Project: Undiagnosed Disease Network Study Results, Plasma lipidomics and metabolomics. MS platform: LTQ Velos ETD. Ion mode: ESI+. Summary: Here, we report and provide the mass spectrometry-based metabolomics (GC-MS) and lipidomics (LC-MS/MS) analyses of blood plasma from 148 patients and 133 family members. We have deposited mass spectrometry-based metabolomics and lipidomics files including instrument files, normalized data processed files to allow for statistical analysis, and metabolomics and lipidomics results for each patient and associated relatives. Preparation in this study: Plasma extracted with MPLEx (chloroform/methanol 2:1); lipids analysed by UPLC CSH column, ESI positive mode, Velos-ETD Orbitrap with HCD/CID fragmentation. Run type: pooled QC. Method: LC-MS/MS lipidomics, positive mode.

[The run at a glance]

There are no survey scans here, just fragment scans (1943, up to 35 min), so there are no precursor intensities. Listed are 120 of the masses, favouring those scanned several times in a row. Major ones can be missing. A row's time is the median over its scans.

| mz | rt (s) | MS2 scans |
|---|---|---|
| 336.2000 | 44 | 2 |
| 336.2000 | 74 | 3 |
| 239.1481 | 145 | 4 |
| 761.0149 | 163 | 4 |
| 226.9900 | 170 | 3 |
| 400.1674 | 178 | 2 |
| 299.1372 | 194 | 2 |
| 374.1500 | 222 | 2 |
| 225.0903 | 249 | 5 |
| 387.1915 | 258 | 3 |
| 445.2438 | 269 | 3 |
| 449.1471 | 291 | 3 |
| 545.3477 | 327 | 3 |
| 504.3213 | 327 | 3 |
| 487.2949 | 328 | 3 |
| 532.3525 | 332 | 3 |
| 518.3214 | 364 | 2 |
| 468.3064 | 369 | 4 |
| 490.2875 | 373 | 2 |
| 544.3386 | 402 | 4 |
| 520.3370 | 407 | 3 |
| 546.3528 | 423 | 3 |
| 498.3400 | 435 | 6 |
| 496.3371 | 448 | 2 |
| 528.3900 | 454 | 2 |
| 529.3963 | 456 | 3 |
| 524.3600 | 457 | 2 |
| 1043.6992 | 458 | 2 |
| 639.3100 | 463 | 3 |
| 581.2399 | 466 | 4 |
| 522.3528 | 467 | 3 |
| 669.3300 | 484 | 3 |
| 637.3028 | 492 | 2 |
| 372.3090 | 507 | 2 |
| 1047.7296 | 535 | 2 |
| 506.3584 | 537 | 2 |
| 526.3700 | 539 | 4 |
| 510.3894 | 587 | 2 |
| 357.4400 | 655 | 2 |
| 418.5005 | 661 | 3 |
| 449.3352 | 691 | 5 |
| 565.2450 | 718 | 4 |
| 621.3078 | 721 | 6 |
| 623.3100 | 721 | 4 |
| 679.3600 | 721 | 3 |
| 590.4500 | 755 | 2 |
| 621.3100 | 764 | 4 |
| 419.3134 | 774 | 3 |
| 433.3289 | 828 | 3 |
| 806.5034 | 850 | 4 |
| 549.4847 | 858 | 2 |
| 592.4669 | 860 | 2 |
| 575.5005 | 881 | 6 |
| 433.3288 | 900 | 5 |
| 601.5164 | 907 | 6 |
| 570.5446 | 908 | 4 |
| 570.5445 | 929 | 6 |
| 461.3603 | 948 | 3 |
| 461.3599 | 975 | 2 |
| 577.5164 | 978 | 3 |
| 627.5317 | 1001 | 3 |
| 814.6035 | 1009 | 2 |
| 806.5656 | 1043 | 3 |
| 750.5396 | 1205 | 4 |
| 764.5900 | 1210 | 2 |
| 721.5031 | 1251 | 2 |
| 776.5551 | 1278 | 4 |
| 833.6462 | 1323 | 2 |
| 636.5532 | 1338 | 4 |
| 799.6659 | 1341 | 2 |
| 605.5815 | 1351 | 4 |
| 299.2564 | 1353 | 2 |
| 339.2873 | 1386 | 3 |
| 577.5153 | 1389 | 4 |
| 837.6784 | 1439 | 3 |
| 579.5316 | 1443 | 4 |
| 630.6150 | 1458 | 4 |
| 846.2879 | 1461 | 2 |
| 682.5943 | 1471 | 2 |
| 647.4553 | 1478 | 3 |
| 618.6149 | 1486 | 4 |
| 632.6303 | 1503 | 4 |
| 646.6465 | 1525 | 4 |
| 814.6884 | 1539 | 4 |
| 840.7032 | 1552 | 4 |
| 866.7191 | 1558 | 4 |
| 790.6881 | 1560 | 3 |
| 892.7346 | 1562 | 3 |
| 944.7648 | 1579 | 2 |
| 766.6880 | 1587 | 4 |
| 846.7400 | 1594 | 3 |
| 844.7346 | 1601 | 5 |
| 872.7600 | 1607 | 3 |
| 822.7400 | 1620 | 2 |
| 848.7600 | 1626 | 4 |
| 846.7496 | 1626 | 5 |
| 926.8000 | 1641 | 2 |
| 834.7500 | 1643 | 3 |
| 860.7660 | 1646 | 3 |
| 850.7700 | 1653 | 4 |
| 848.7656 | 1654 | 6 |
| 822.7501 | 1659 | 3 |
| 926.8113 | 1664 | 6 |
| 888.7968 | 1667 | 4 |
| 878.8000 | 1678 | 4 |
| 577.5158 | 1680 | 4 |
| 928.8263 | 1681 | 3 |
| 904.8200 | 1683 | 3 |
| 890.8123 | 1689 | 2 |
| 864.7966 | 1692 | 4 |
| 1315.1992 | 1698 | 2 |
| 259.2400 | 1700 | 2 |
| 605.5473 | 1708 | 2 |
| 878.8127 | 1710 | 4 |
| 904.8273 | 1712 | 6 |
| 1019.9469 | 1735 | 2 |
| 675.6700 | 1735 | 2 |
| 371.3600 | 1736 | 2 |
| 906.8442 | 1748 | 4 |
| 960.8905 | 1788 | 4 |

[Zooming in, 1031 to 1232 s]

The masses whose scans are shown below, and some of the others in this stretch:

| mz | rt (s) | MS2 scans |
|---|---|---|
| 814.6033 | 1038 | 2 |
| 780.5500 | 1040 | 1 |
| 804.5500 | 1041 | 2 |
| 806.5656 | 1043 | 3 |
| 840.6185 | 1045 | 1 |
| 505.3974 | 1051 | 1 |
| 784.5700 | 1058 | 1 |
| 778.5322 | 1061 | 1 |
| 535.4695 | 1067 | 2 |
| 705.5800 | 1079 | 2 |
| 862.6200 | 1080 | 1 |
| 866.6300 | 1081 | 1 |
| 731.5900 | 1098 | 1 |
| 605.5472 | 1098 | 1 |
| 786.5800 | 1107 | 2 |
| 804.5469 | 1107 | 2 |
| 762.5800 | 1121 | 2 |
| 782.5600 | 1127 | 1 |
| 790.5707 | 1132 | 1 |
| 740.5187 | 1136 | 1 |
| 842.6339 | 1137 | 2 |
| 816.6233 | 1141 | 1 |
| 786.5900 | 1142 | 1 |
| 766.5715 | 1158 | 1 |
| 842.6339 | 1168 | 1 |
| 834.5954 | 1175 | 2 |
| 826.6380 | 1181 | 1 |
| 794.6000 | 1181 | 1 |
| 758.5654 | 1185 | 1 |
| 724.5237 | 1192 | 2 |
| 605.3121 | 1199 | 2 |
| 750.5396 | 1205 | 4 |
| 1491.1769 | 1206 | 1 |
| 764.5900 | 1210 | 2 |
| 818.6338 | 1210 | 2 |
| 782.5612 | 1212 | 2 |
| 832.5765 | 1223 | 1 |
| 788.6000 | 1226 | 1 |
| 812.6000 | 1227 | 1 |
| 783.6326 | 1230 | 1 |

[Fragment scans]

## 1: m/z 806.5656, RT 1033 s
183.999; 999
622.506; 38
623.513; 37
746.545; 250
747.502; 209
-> Best ion formula, uncertain: C46H81NO8P+.

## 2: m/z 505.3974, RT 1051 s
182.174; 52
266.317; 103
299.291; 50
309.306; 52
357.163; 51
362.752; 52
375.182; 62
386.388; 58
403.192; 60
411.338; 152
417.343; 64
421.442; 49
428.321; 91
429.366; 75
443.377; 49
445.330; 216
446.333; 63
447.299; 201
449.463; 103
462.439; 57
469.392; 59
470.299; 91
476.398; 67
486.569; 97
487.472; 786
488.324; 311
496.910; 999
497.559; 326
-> Best ion formula, uncertain: C30H53N2O4+. This scan alone may not settle the call. Some main peaks are unassigned, so the spectrum may be mixed.

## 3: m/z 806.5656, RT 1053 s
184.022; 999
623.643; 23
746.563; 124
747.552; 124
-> Best ion formula, uncertain: C46H81NO8P+. This scan alone may not settle the call.

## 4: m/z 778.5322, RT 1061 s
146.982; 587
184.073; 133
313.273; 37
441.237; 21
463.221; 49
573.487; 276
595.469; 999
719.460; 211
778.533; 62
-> Best ion formula, uncertain: C42H78NNaO8P+. Likely class: Glycerophospholipids.
Peaks:
- 146.982 C2H5NaO4P+
- 463.221 C23H37NaO6P+
- 573.487 C37H65O4+
- 719.460 C39H69NaO8P+ loss of C3H9N
- 778.533 C42H78NNaO8P+ (precursor)

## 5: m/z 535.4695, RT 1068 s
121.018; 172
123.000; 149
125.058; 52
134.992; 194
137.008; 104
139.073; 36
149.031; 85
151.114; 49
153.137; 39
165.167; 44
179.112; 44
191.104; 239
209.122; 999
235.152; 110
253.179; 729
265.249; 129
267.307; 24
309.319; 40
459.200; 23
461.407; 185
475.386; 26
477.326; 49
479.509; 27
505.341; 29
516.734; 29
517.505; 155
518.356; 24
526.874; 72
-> Composition C34H63O4+; not identified further. This scan alone may not settle the call.

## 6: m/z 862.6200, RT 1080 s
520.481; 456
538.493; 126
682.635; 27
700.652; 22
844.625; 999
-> Composition C46H88NO13+; not identified further. This scan alone may not settle the call. Some main peaks are unassigned, so the spectrum may be mixed.

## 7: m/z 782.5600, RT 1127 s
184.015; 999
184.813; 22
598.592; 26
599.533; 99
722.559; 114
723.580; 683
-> Best ion formula, uncertain: C42H82NNaO8P+. This scan alone may not settle the call.

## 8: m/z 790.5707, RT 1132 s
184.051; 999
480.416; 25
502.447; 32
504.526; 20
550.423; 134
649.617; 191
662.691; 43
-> Best ion formula, uncertain: C46H81NO7P+. This scan alone may not settle the call.

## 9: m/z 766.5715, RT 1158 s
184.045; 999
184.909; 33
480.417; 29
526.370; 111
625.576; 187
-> Best ion formula, uncertain: C44H81NO7P+. This scan alone may not settle the call.

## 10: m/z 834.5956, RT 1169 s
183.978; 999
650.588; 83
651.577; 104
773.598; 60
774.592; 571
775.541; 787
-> Best ion formula, uncertain: C48H85NO8P+.

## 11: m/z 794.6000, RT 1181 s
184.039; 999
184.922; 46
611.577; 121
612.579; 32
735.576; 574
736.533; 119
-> Best ion formula, uncertain: C46H85NO7P+. This scan alone may not settle the call.
Peaks:
- 184.039 C11H6NO2+

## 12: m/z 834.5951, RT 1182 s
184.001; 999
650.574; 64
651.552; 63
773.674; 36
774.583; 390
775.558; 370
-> Best ion formula, uncertain: C48H85NO8P+. This scan alone may not settle the call.

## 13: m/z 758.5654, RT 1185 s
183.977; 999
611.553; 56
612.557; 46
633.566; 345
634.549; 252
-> Probably PC 34:2, C42H80NO8P, as [M+H]+.

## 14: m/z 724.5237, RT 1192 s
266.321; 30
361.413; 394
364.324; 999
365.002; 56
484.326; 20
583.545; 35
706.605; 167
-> Composition C41H75NO7P+; not identified further. Likely class: Glycerophospholipids. This scan alone may not settle the call.

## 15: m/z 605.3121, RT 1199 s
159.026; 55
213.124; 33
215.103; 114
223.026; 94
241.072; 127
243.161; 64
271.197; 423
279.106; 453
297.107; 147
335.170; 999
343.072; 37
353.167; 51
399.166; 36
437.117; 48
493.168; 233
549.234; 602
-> Composition C33H51O6P2+; not identified further. This scan alone may not settle the call.

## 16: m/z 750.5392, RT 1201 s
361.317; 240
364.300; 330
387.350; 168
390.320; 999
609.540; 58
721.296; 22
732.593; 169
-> Best ion formula, uncertain: C43H77NO7P+. This scan alone may not settle the call.

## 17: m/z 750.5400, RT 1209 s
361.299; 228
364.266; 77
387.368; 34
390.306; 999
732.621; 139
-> Composition C43H77NO7P+; not identified further. This scan alone may not settle the call.

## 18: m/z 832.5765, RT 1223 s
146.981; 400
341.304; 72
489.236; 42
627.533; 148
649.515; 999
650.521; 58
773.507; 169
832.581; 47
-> A weak lead: PC 38:4, C46H84NO8P, [M+Na]+.
Peaks:
- 146.981 C2H5NaO4P+
- 341.304 C21H41O3+
- 489.236 C25H39NaO6P+
- 627.533 C41H71O4+
- 773.507 C43H75NaO8P+ loss of C3H9N
- 832.581 C46H84NNaO8P+ (precursor)

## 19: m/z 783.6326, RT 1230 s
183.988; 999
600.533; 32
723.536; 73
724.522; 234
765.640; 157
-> Best ion formula, uncertain: C45H88N2O6P+. This scan alone may not settle the call.

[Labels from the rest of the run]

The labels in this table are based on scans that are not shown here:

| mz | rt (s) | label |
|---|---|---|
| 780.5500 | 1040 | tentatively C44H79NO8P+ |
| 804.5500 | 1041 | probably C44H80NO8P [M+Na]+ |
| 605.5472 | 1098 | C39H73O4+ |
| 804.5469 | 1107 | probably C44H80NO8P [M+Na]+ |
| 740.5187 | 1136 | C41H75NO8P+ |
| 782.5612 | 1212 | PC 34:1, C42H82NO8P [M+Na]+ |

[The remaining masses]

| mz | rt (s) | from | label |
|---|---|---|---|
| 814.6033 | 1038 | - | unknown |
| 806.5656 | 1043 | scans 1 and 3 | tentatively C46H81NO8P+ |
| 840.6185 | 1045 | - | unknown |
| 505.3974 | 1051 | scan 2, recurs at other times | tentatively C30H53N2O4+ (the spectrum may be mixed) (perhaps background, or a peak's tail) |
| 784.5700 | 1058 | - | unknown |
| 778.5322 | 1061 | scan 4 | tentatively C42H78NNaO8P+ |
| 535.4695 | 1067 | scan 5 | probably C34H63O4+ |
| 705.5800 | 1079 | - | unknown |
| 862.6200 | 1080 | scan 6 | probably C46H88NO13+ (the spectrum may be mixed) |
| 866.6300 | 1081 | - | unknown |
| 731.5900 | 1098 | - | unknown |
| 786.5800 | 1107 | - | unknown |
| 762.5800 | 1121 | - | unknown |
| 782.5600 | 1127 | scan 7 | tentatively C42H82NNaO8P+ |
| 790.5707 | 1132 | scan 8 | tentatively C46H81NO7P+ |
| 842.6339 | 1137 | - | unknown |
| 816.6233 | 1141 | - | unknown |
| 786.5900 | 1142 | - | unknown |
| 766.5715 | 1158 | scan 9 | tentatively C44H81NO7P+ |
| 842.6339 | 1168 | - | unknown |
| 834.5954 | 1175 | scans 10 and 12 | tentatively C48H85NO8P+ |
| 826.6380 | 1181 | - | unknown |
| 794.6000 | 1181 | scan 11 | tentatively C46H85NO7P+ |
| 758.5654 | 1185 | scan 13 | likely PC 34:2, C42H80NO8P [M+H]+ |
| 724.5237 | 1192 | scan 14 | probably C41H75NO7P+ |
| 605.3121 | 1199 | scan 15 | probably C33H51O6P2+ |
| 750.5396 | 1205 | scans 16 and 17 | tentatively C43H77NO7P+ |
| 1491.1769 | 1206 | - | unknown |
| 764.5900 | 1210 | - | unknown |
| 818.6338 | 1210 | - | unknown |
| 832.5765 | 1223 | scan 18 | tentatively PC 38:4, C46H84NO8P [M+Na]+ |
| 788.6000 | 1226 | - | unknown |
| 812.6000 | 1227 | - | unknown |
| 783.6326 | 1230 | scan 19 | tentatively C45H88N2O6P+ |